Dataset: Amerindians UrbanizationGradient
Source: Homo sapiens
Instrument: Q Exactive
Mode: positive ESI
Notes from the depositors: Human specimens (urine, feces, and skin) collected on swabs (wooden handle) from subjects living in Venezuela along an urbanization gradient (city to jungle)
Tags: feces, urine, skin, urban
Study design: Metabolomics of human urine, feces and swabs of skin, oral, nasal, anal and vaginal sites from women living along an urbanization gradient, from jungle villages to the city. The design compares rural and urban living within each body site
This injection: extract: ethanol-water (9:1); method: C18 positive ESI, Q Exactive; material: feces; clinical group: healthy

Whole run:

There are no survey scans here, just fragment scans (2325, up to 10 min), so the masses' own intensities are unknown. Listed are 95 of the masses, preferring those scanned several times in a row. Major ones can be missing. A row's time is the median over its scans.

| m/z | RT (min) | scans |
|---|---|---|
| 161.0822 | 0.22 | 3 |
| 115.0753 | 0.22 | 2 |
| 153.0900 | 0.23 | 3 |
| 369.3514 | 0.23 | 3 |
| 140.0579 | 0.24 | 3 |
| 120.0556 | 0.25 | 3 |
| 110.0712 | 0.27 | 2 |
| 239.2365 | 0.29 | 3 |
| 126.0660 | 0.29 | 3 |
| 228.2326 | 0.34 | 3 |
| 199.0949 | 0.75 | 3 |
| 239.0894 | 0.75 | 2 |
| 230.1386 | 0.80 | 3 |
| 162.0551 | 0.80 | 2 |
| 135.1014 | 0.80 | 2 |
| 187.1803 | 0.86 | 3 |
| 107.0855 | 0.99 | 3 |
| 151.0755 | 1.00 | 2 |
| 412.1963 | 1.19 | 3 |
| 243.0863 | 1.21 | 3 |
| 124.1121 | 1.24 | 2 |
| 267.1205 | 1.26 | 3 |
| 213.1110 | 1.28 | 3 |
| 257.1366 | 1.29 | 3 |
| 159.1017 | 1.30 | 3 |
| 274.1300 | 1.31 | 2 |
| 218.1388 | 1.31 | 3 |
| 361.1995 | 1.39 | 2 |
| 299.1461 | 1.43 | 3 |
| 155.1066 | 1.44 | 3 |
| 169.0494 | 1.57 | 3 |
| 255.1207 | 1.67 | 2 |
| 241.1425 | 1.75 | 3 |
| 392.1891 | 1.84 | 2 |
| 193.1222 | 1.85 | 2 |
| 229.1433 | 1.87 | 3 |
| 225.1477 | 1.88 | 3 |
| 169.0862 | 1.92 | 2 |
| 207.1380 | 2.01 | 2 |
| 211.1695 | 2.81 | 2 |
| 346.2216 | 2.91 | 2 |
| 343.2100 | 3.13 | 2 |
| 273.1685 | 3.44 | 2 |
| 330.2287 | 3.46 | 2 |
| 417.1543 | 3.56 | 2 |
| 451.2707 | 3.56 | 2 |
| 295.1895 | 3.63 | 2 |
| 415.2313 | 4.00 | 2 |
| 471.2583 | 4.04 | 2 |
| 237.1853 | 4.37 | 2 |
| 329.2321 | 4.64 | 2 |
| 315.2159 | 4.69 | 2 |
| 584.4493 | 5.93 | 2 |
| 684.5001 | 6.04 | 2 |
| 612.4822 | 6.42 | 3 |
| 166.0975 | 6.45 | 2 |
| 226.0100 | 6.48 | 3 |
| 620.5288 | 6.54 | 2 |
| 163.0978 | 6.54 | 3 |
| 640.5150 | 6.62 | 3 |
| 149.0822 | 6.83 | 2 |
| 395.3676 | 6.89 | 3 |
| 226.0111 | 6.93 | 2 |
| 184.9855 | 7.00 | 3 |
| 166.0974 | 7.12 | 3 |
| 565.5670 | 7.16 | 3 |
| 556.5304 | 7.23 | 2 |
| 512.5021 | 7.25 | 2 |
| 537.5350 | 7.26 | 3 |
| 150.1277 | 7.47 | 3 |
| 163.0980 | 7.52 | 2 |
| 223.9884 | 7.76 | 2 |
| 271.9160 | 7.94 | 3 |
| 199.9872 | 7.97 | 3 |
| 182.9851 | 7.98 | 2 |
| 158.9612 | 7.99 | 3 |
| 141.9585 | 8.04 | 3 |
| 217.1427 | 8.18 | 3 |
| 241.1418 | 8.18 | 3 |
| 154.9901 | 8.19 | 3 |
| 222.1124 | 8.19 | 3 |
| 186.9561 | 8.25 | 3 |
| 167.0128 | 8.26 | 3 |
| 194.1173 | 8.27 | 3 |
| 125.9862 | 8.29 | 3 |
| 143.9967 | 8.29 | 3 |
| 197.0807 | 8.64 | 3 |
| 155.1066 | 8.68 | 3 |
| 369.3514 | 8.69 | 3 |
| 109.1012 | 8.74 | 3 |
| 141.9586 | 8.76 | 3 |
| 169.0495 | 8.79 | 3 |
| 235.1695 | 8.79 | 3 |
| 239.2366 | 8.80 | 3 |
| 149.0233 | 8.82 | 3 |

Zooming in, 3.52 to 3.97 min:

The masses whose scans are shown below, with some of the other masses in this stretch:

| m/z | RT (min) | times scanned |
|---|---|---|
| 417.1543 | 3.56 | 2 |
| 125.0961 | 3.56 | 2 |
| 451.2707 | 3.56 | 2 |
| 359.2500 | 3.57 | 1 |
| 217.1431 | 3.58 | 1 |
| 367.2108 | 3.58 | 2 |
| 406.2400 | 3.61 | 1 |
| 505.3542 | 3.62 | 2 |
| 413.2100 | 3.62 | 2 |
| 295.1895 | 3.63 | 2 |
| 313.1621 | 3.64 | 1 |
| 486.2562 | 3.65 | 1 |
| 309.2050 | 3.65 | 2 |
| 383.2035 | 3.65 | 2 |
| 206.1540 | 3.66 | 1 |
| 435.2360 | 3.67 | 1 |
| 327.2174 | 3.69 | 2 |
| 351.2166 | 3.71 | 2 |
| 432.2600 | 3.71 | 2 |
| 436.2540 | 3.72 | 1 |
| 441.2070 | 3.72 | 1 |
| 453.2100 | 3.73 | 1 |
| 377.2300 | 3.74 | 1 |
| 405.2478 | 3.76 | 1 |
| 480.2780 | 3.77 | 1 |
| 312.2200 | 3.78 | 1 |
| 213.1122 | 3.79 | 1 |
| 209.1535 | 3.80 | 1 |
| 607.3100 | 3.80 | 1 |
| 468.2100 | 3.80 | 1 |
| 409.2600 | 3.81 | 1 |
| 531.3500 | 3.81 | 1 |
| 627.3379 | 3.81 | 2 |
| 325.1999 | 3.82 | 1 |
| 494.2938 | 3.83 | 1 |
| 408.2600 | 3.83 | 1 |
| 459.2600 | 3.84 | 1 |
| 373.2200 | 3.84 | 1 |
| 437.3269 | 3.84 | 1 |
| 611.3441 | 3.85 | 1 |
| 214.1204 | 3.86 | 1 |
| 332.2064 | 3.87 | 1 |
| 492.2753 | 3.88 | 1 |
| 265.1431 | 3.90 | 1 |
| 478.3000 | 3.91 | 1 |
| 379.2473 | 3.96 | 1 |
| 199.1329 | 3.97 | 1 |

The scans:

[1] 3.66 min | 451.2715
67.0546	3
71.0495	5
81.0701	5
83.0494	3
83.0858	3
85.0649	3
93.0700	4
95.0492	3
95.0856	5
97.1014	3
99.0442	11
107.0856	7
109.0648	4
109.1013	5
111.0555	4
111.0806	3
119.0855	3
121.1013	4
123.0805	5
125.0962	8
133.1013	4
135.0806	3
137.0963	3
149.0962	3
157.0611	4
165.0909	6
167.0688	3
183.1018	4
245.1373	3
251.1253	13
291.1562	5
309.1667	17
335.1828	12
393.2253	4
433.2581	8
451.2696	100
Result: Tentative composition C25H39O7+. This scan alone may not settle the call. Confidence 0.52.
Fragment ions:
m/z 67.0546 C5H7+
m/z 71.0495 C4H7O+
m/z 81.0701 C6H9+
m/z 83.0494 C5H7O+
m/z 83.0858 C6H11+
m/z 85.0649 C5H9O+
m/z 93.0700 C7H9+
m/z 95.0492 C6H7O+
m/z 95.0856 C7H11+
m/z 97.1014 C7H13+
m/z 99.0442 C5H7O2+
m/z 107.0856 C8H11+
m/z 109.0648 C7H9O+
m/z 109.1013 C8H13+
m/z 111.0806 C7H11O+
m/z 119.0855 C9H11+
m/z 137.0963 C9H13O+
m/z 165.0909 C10H13O2+
m/z 183.1018 C10H15O3+
m/z 245.1373 C12H21O5+
m/z 433.2581 C25H37O6+
m/z 451.2696 C25H39O7+ (precursor)

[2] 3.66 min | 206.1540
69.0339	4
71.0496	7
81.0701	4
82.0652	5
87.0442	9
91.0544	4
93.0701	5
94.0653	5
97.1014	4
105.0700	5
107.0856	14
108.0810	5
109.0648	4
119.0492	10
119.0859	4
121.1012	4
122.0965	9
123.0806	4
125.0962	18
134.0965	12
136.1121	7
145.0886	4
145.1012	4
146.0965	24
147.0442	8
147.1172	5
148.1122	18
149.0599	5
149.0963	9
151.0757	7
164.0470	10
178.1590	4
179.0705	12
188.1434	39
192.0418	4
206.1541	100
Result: Ion formula C13H20NO+; adduct and structure open. Confidence 0.97.
Fragment ions:
m/z 69.0339 C4H5O+
m/z 71.0496 C4H7O+
m/z 81.0701 C6H9+
m/z 82.0652 C5H8N+
m/z 91.0544 C7H7+
m/z 93.0701 C7H9+
m/z 94.0653 C6H8N+
m/z 97.1014 C7H13+
m/z 105.0700 C8H9+
m/z 107.0856 C8H11+
m/z 108.0810 C7H10N+
m/z 109.0648 C7H9O+
m/z 119.0492 C8H7O+
m/z 119.0859 C9H11+
m/z 122.0965 C8H12N+
m/z 134.0965 C9H12N+
m/z 136.1121 C9H14N+
m/z 145.0886 C10H11N+•
m/z 145.1012 C11H13+
m/z 146.0965 C10H12N+
m/z 147.1172 C11H15+
m/z 148.1122 C10H14N+
m/z 178.1590 C12H20N+
m/z 188.1434 C13H18N+
m/z 206.1541 C13H20NO+ (precursor)

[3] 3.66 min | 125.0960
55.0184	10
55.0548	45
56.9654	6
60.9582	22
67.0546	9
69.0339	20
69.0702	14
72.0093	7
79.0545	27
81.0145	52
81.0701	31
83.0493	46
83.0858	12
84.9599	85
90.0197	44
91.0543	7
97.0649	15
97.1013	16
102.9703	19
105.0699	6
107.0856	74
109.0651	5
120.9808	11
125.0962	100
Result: Ion formula C8H13O+; adduct and structure open. May be an in-source fragment. Confidence 1.00.
Fragment ions:
m/z 55.0184 C3H3O+
m/z 55.0548 C4H7+
m/z 67.0546 C5H7+
m/z 69.0339 C4H5O+
m/z 69.0702 C5H9+
m/z 79.0545 C6H7+
m/z 81.0701 C6H9+
m/z 83.0493 C5H7O+
m/z 83.0858 C6H11+
m/z 91.0543 C7H7+
m/z 97.0649 C6H9O+
m/z 97.1013 C7H13+
m/z 107.0856 C8H11+
m/z 109.0651 C7H9O+

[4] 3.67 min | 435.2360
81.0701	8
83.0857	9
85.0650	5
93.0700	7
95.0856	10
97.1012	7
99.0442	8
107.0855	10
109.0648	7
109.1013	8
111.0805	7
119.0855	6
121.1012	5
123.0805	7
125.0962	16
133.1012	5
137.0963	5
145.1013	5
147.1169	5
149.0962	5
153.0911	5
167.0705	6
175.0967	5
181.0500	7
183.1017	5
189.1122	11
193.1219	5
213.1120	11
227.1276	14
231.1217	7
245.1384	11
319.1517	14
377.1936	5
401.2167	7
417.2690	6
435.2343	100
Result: Fragments with one fitting formula: 147.1169 C11H15+, 145.1013 C11H13+, 137.0963 C9H13O+, 119.0855 C9H11+, 111.0805 C7H11O+, 109.1013 C8H13+, 107.0855 C8H11+, 99.0442 C5H7O2+, 97.1012 C7H13+, 95.0856 C7H11+, 93.0700 C7H9+, 85.0650 C5H9O+, 83.0857 C6H11+, 81.0701 C6H9+. Candidate ion formulas, none certain: C22H36NaO7+, score 0.18. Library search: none.

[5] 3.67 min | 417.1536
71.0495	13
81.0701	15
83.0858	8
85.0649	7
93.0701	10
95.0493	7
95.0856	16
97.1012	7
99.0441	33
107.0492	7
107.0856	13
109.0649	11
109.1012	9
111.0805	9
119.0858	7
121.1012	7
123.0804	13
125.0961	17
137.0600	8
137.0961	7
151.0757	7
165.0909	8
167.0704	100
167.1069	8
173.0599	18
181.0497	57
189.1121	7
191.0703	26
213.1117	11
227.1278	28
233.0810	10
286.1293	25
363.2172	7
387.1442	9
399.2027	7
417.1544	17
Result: Tentative composition C22H25O8+. Another ion of the same compound would help confirm this. Confidence 0.52.
Fragment ions:
m/z 71.0495 C4H7O+
m/z 81.0701 C6H9+
m/z 83.0858 C6H11+
m/z 85.0649 C5H9O+
m/z 93.0701 C7H9+
m/z 95.0493 C6H7O+
m/z 95.0856 C7H11+
m/z 97.1012 C7H13+
m/z 99.0441 C5H7O2+
m/z 107.0492 C7H7O+
m/z 107.0856 C8H11+
m/z 109.0649 C7H9O+
m/z 109.1012 C8H13+
m/z 111.0805 C7H11O+
m/z 119.0858 C9H11+
m/z 137.0600 C8H9O2+
m/z 137.0961 C9H13O+
m/z 151.0757 C9H11O2+
m/z 165.0909 C10H13O2+
m/z 167.0704 C9H11O3+
m/z 167.1069 C10H15O2+
m/z 173.0599 C11H9O2+
m/z 181.0497 C9H9O4+
m/z 189.1121 C9H17O4+
m/z 191.0703 C11H11O3+
m/z 213.1117 C11H17O4+
m/z 227.1278 C12H19O4+
m/z 233.0810 C13H13O4+
m/z 387.1442 C21H23O7+
m/z 417.1544 C22H25O8+ (precursor)

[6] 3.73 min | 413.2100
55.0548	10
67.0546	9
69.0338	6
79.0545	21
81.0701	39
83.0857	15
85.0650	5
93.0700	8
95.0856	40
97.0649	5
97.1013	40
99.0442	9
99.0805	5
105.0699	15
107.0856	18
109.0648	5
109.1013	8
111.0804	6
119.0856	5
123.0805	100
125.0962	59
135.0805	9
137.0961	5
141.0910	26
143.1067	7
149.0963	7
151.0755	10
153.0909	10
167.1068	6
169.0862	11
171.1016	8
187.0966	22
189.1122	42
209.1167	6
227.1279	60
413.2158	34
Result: Fragments with one fitting formula: 119.0856 C9H11+, 109.1013 C8H13+, 107.0856 C8H11+, 105.0699 C8H9+, 99.0442 C5H7O2+, 97.1013 C7H13+, 95.0856 C7H11+, 93.0700 C7H9+, 83.0857 C6H11+, 81.0701 C6H9+, 79.0545 C6H7+, 69.0338 C4H5O+, 67.0546 C5H7+, 55.0548 C4H7+. Candidate ion formulas, none certain: C20H33N2O5S+, score 0.28. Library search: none.

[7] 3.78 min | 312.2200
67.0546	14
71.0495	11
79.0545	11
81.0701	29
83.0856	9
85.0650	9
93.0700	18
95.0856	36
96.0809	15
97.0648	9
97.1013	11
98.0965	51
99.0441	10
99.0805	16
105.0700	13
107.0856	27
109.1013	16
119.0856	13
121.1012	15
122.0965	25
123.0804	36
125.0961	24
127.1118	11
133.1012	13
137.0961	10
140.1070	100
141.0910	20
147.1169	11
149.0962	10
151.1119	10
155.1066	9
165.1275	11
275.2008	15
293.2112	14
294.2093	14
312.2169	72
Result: Mass differences fit H2O to 294.2093. Fragments with one fitting formula: 147.1169 C11H15+, 122.0965 C8H12N+, 119.0856 C9H11+, 109.1013 C8H13+, 107.0856 C8H11+, 105.0700 C8H9+, 98.0965 C6H12N+, 97.1013 C7H13+, 96.0809 C6H10N+, 95.0856 C7H11+, 93.0700 C7H9+, 85.0650 C5H9O+, 83.0856 C6H11+, 81.0701 C6H9+, 79.0545 C6H7+, 71.0495 C4H7O+, 67.0546 C5H7+. Formula: undetermined. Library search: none.

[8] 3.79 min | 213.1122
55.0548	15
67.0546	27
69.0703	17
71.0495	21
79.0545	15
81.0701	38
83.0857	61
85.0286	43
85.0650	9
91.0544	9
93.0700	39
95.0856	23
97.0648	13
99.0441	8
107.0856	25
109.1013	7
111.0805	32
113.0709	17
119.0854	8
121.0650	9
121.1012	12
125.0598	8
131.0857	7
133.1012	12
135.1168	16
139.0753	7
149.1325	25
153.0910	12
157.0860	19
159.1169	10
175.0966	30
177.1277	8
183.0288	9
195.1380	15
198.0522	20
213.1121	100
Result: Mass differences fit C2H4O2 to 153.0910, C5H8O4 to 81.0701, C6H10O4 to 67.0546. Fragments with one fitting formula: 159.1169 C12H15+, 135.1168 C10H15+, 125.0598 C7H9O2+, 121.0650 C8H9O+, 119.0854 C9H11+, 109.1013 C8H13+, 107.0856 C8H11+, 95.0856 C7H11+, 93.0700 C7H9+, 91.0544 C7H7+, 85.0650 C5H9O+, 85.0286 C4H5O2+, 83.0857 C6H11+, 81.0701 C6H9+, 79.0545 C6H7+, 71.0495 C4H7O+, 69.0703 C5H9+, 67.0546 C5H7+, 55.0548 C4H7+. Formula: undetermined. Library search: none.

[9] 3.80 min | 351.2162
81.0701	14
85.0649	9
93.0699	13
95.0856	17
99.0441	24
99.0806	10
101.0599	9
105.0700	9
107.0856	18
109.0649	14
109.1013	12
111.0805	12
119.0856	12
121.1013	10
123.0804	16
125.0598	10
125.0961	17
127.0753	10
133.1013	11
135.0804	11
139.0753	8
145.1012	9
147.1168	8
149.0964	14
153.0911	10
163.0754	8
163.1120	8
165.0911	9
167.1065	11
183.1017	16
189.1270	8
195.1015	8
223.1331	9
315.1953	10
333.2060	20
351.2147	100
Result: Ion formula C20H31O5+; adduct and structure open. Confidence 1.00.
Fragment ions:
m/z 81.0701 C6H9+
m/z 85.0649 C5H9O+
m/z 93.0699 C7H9+
m/z 95.0856 C7H11+
m/z 99.0441 C5H7O2+
m/z 99.0806 C6H11O+
m/z 101.0599 C5H9O2+
m/z 105.0700 C8H9+
m/z 107.0856 C8H11+
m/z 109.0649 C7H9O+
m/z 109.1013 C8H13+
m/z 111.0805 C7H11O+
m/z 119.0856 C9H11+
m/z 125.0598 C7H9O2+
m/z 127.0753 C7H11O2+
m/z 139.0753 C8H11O2+
m/z 145.1012 C11H13+
m/z 147.1168 C11H15+
m/z 153.0911 C9H13O2+
m/z 163.0754 C10H11O2+
m/z 163.1120 C11H15O+
m/z 165.0911 C10H13O2+
m/z 167.1065 C10H15O2+
m/z 183.1017 C10H15O3+
m/z 189.1270 C13H17O+
m/z 195.1015 C11H15O3+
m/z 223.1331 C13H19O3+
m/z 315.1953 C20H27O3+
m/z 333.2060 C20H29O4+
m/z 351.2147 C20H31O5+ (precursor)

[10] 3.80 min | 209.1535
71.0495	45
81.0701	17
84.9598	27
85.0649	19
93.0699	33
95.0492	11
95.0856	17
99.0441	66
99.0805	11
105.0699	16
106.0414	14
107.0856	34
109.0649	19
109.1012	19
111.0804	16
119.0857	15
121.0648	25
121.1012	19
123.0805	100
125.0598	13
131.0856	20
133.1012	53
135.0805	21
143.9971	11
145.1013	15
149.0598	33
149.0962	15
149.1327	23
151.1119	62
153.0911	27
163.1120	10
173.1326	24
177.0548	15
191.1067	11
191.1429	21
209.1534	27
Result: Ion formula C13H21O2+; adduct and structure open. Confidence 1.00.
Fragment ions:
m/z 71.0495 C4H7O+
m/z 81.0701 C6H9+
m/z 85.0649 C5H9O+
m/z 93.0699 C7H9+
m/z 95.0492 C6H7O+
m/z 95.0856 C7H11+
m/z 99.0441 C5H7O2+
m/z 99.0805 C6H11O+
m/z 105.0699 C8H9+
m/z 106.0414 C7H6O+•
m/z 107.0856 C8H11+
m/z 109.0649 C7H9O+
m/z 109.1012 C8H13+
m/z 111.0804 C7H11O+
m/z 119.0857 C9H11+
m/z 121.0648 C8H9O+
m/z 125.0598 C7H9O2+
m/z 131.0856 C10H11+
m/z 145.1013 C11H13+
m/z 149.1327 C11H17+
m/z 151.1119 C10H15O+
m/z 153.0911 C9H13O2+
m/z 163.1120 C11H15O+
m/z 173.1326 C13H17+
m/z 191.1429 C13H19O+
m/z 209.1534 C13H21O2+ (precursor)

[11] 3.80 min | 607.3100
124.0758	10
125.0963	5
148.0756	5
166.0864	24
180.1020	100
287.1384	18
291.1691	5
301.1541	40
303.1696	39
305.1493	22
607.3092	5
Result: Tentative composition C33H43N4O7+. Confidence 0.82. Class: Tetrapyrroles and derivatives.
Fragment ions:
m/z 124.0758 C7H10NO+
m/z 148.0756 C9H10NO+
m/z 166.0864 C9H12NO2+
m/z 180.1020 C10H14NO2+
m/z 287.1384 C16H19N2O3+
m/z 291.1691 C16H23N2O3+
m/z 301.1541 C17H21N2O3+
m/z 303.1696 C17H23N2O3+
m/z 305.1493 C16H21N2O4+
m/z 607.3092 C33H43N4O7+ (precursor)

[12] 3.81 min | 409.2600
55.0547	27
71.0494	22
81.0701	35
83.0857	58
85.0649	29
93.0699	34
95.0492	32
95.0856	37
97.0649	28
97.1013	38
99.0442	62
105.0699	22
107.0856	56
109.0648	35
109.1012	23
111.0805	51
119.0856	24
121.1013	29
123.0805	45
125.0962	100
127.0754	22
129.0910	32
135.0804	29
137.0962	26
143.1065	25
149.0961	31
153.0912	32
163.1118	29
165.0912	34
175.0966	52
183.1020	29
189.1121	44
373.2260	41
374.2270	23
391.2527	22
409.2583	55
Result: Candidate ion formulas, none certain: C23H37O6+, score 0.65. Assuming C23H37O6+: assigned ions: 189.1121 C9H17O4+, 183.1020 C10H15O3+, 175.0966 C8H15O4+, 165.0912 C10H13O2+, 163.1118 C11H15O+, 153.0912 C9H13O2+, 143.1065 C8H15O2+, 137.0962 C9H13O+, 129.0910 C7H13O2+, 127.0754 C7H11O2+, 119.0856 C9H11+, 111.0805 C7H11O+, 109.1012 C8H13+, 109.0648 C7H9O+, 107.0856 C8H11+, 105.0699 C8H9+, 99.0442 C5H7O2+, 97.1013 C7H13+, 97.0649 C6H9O+, 95.0856 C7H11+, 95.0492 C6H7O+, 93.0699 C7H9+, 85.0649 C5H9O+, 83.0857 C6H11+, 81.0701 C6H9+, 71.0494 C4H7O+, 55.0547 C4H7+. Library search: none. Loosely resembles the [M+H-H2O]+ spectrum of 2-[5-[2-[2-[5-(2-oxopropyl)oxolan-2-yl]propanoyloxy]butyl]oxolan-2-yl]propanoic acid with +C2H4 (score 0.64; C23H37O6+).

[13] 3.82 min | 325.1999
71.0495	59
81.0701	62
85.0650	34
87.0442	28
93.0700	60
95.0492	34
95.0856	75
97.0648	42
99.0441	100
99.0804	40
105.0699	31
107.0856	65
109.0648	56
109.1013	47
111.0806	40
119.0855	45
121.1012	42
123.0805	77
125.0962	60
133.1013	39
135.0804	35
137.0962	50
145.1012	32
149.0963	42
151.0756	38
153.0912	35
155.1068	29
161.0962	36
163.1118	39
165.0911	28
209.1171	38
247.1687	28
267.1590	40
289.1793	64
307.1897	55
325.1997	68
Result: Ion formula C18H29O5+; adduct and structure open. Confidence 1.00.
Fragment ions:
m/z 71.0495 C4H7O+
m/z 81.0701 C6H9+
m/z 85.0650 C5H9O+
m/z 87.0442 C4H7O2+
m/z 93.0700 C7H9+
m/z 95.0492 C6H7O+
m/z 95.0856 C7H11+
m/z 97.0648 C6H9O+
m/z 99.0441 C5H7O2+
m/z 99.0804 C6H11O+
m/z 105.0699 C8H9+
m/z 107.0856 C8H11+
m/z 109.0648 C7H9O+
m/z 109.1013 C8H13+
m/z 111.0806 C7H11O+
m/z 119.0855 C9H11+
m/z 137.0962 C9H13O+
m/z 145.1012 C11H13+
m/z 151.0756 C9H11O2+
m/z 153.0912 C9H13O2+
m/z 155.1068 C9H15O2+
m/z 161.0962 C11H13O+
m/z 163.1118 C11H15O+
m/z 165.0911 C10H13O2+
m/z 209.1171 C12H17O3+
m/z 247.1687 C16H23O2+
m/z 267.1590 C15H23O4+
m/z 289.1793 C18H25O3+
m/z 307.1897 C18H27O4+
m/z 325.1997 C18H29O5+ (precursor)

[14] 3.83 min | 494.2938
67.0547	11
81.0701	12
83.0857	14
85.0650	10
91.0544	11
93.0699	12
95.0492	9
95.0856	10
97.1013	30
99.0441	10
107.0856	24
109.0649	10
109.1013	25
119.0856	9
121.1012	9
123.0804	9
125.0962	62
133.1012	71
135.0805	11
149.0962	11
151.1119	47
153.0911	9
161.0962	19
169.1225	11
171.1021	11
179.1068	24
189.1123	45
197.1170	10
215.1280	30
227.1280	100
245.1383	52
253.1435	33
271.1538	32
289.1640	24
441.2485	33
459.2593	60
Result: Tentative composition C23H44NO10+.
Fragment ions:
m/z 67.0547 C5H7+
m/z 81.0701 C6H9+
m/z 83.0857 C6H11+
m/z 85.0650 C5H9O+
m/z 91.0544 C7H7+
m/z 93.0699 C7H9+
m/z 95.0492 C6H7O+
m/z 95.0856 C7H11+
m/z 97.1013 C7H13+
m/z 99.0441 C5H7O2+
m/z 107.0856 C8H11+
m/z 109.0649 C7H9O+
m/z 109.1013 C8H13+
m/z 119.0856 C9H11+
m/z 151.1119 C10H15O+
m/z 153.0911 C9H13O2+
m/z 161.0962 C11H13O+
m/z 169.1225 C10H17O2+
m/z 171.1021 C9H15O3+
m/z 179.1068 C11H15O2+
m/z 189.1123 C9H17O4+
m/z 197.1170 C11H17O3+
m/z 215.1280 C11H19O4+
m/z 227.1280 C12H19O4+
m/z 245.1383 C12H21O5+
m/z 253.1435 C14H21O4+
m/z 271.1538 C14H23O5+
m/z 289.1640 C14H25O6+
m/z 441.2485 C23H37O8+
m/z 459.2593 C23H39O9+

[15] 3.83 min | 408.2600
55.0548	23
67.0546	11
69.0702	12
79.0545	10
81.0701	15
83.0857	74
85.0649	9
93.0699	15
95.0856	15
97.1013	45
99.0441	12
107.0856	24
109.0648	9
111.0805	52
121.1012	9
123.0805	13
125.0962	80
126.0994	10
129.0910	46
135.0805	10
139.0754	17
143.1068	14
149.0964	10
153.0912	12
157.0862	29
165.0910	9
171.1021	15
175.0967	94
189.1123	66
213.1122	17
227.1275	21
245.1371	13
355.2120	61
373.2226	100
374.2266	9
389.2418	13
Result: Tentative composition C19H38NO8+.
Fragment ions:
m/z 55.0548 C4H7+
m/z 67.0546 C5H7+
m/z 69.0702 C5H9+
m/z 79.0545 C6H7+
m/z 81.0701 C6H9+
m/z 83.0857 C6H11+
m/z 85.0649 C5H9O+
m/z 93.0699 C7H9+
m/z 95.0856 C7H11+
m/z 97.1013 C7H13+
m/z 99.0441 C5H7O2+
m/z 107.0856 C8H11+
m/z 109.0648 C7H9O+
m/z 111.0805 C7H11O+
m/z 129.0910 C7H13O2+
m/z 139.0754 C8H11O2+
m/z 143.1068 C8H15O2+
m/z 153.0912 C9H13O2+
m/z 157.0862 C8H13O3+
m/z 165.0910 C10H13O2+
m/z 171.1021 C9H15O3+
m/z 175.0967 C8H15O4+
m/z 189.1123 C9H17O4+
m/z 213.1122 C11H17O4+
m/z 355.2120 C19H31O6+
m/z 373.2226 C19H33O7+

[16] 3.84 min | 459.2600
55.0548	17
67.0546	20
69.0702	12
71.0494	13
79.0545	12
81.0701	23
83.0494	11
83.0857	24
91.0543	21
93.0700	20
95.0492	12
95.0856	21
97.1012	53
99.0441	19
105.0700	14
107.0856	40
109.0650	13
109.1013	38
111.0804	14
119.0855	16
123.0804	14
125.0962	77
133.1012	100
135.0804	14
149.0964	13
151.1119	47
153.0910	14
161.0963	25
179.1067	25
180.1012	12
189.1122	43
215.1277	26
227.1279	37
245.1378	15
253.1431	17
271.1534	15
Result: Tentative composition C23H39O9+. Confidence 0.83.
Fragment ions:
m/z 55.0548 C4H7+
m/z 67.0546 C5H7+
m/z 69.0702 C5H9+
m/z 71.0494 C4H7O+
m/z 79.0545 C6H7+
m/z 81.0701 C6H9+
m/z 83.0494 C5H7O+
m/z 83.0857 C6H11+
m/z 91.0543 C7H7+
m/z 93.0700 C7H9+
m/z 95.0492 C6H7O+
m/z 95.0856 C7H11+
m/z 97.1012 C7H13+
m/z 99.0441 C5H7O2+
m/z 105.0700 C8H9+
m/z 107.0856 C8H11+
m/z 109.0650 C7H9O+
m/z 109.1013 C8H13+
m/z 111.0804 C7H11O+
m/z 119.0855 C9H11+
m/z 151.1119 C10H15O+
m/z 153.0910 C9H13O2+
m/z 161.0963 C11H13O+
m/z 179.1067 C11H15O2+
m/z 189.1122 C9H17O4+
m/z 215.1277 C11H19O4+
m/z 227.1279 C12H19O4+
m/z 245.1378 C12H21O5+
m/z 253.1431 C14H21O4+
m/z 271.1534 C14H23O5+

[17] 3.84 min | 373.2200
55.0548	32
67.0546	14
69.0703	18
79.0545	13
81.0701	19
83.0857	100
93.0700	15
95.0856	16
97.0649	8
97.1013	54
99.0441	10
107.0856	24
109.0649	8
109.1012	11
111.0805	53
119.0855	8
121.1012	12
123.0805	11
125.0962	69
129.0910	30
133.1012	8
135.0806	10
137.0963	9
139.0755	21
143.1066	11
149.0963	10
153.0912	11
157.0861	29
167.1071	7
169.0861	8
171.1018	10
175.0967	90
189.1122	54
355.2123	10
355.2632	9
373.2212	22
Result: Tentative composition C19H33O7+. This scan alone may not settle the call. Confidence 0.73.
Fragment ions:
m/z 55.0548 C4H7+
m/z 67.0546 C5H7+
m/z 69.0703 C5H9+
m/z 79.0545 C6H7+
m/z 81.0701 C6H9+
m/z 83.0857 C6H11+
m/z 93.0700 C7H9+
m/z 95.0856 C7H11+
m/z 97.0649 C6H9O+
m/z 97.1013 C7H13+
m/z 99.0441 C5H7O2+
m/z 107.0856 C8H11+
m/z 109.0649 C7H9O+
m/z 109.1012 C8H13+
m/z 111.0805 C7H11O+
m/z 119.0855 C9H11+
m/z 129.0910 C7H13O2+
m/z 137.0963 C9H13O+
m/z 139.0755 C8H11O2+
m/z 143.1066 C8H15O2+
m/z 153.0912 C9H13O2+
m/z 157.0861 C8H13O3+
m/z 167.1071 C10H15O2+
m/z 169.0861 C9H13O3+
m/z 171.1018 C9H15O3+
m/z 175.0967 C8H15O4+
m/z 189.1122 C9H17O4+
m/z 355.2123 C19H31O6+
m/z 373.2212 C19H33O7+ (precursor)

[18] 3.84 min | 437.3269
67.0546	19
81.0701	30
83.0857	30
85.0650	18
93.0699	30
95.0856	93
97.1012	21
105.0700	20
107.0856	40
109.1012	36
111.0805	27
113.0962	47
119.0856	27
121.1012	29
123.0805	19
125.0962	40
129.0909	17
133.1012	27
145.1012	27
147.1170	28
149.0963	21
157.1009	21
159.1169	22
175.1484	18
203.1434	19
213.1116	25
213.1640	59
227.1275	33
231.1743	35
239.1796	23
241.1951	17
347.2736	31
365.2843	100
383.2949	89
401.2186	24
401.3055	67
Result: Ion C26H45O5+, likely [M+H]+ of C26H44O5; structure open. Confidence 0.75. Class: Steroids and steroid derivatives.
Fragment ions:
m/z 67.0546 C5H7+
m/z 81.0701 C6H9+
m/z 83.0857 C6H11+
m/z 85.0650 C5H9O+
m/z 93.0699 C7H9+
m/z 95.0856 C7H11+
m/z 97.1012 C7H13+
m/z 105.0700 C8H9+
m/z 107.0856 C8H11+
m/z 109.1012 C8H13+
m/z 111.0805 C7H11O+
m/z 113.0962 C7H13O+
m/z 119.0856 C9H11+
m/z 129.0909 C7H13O2+
m/z 145.1012 C11H13+
m/z 147.1170 C11H15+
m/z 157.1009 C12H13+
m/z 159.1169 C12H15+
m/z 175.1484 C13H19+
m/z 203.1434 C14H19O+
m/z 213.1116 C11H17O4+
m/z 213.1640 C16H21+
m/z 227.1275 C12H19O4+
m/z 231.1743 C16H23O+
m/z 239.1796 C18H23+
m/z 347.2736 C26H35+
m/z 365.2843 C26H37O+
m/z 383.2949 C26H39O2+
m/z 401.3055 C26H41O3+

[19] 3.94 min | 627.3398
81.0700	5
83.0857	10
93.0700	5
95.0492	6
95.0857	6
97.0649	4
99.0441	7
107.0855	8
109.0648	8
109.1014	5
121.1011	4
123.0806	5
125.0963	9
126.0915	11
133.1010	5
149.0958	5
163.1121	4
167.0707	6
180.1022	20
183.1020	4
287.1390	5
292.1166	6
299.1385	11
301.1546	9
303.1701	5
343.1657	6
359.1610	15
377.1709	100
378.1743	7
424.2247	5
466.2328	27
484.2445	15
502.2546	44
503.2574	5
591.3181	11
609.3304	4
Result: Ion C33H47N4O8+, likely [M+H]+ of C33H46N4O8; structure open. Confidence 0.89.
Fragment ions:
m/z 81.0700 C6H9+
m/z 83.0857 C6H11+
m/z 93.0700 C7H9+
m/z 95.0492 C6H7O+
m/z 95.0857 C7H11+
m/z 97.0649 C6H9O+
m/z 99.0441 C5H7O2+
m/z 107.0855 C8H11+
m/z 109.0648 C7H9O+
m/z 109.1014 C8H13+
m/z 126.0915 C7H12NO+
m/z 163.1121 C11H15O+
m/z 167.0707 C9H11O3+
m/z 180.1022 C10H14NO2+
m/z 183.1020 C10H15O3+
m/z 287.1390 C16H19N2O3+
m/z 299.1385 C17H19N2O3+
m/z 301.1546 C17H21N2O3+
m/z 303.1701 C17H23N2O3+
m/z 343.1657 C19H23N2O4+
m/z 359.1610 C19H23N2O5+
m/z 377.1709 C19H25N2O6+
m/z 424.2247 C24H30N3O4+
m/z 466.2328 C26H32N3O5+
m/z 484.2445 C26H34N3O6+
m/z 502.2546 C26H36N3O7+
m/z 591.3181 C33H43N4O6+
m/z 609.3304 C33H45N4O7+

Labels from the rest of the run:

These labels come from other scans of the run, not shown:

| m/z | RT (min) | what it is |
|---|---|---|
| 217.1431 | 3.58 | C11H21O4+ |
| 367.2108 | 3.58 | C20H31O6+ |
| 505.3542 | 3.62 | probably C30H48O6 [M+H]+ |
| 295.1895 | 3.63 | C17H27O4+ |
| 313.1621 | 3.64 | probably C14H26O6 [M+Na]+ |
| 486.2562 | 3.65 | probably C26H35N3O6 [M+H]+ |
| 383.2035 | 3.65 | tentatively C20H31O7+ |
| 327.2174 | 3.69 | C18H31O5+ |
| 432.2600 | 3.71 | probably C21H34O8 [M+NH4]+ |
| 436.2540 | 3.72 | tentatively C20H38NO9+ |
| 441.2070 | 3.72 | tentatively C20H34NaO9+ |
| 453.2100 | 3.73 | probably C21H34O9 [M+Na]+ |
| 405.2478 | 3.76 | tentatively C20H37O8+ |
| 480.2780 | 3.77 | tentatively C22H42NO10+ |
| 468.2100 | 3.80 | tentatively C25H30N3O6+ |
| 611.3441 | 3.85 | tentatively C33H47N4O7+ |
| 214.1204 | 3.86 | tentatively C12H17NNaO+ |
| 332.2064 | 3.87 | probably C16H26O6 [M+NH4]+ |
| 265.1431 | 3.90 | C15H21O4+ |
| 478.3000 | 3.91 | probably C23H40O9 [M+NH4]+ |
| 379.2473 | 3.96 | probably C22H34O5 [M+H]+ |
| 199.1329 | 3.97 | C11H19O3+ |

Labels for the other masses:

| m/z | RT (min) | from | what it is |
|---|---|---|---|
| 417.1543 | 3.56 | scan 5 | tentatively C22H25O8+ |
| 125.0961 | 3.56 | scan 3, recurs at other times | C8H13O+ (perhaps background, or a peak's tail) |
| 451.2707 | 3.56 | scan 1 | tentatively C25H39O7+ |
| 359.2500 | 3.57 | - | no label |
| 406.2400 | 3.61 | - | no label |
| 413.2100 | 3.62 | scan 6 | no label |
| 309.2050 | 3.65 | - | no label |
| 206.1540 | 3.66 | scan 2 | C13H20NO+ |
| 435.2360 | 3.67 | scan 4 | no label |
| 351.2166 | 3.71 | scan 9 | C20H31O5+ |
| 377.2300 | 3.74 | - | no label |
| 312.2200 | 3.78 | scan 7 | no label |
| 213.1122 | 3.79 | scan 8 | no label |
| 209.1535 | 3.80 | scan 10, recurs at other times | C13H21O2+ (perhaps background, or a peak's tail) |
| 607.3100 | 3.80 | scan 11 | tentatively C33H43N4O7+ |
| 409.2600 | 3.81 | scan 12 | no label |
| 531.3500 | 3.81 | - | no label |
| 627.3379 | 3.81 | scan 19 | probably C33H46N4O8 [M+H]+ |
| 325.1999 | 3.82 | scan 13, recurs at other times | C18H29O5+ (perhaps background, or a peak's tail) |
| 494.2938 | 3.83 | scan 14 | tentatively C23H44NO10+ |
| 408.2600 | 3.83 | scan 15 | tentatively C19H38NO8+ |
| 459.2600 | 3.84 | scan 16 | tentatively C23H39O9+ |
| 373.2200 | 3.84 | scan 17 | tentatively C19H33O7+ |
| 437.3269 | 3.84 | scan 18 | probably C26H44O5 [M+H]+ |
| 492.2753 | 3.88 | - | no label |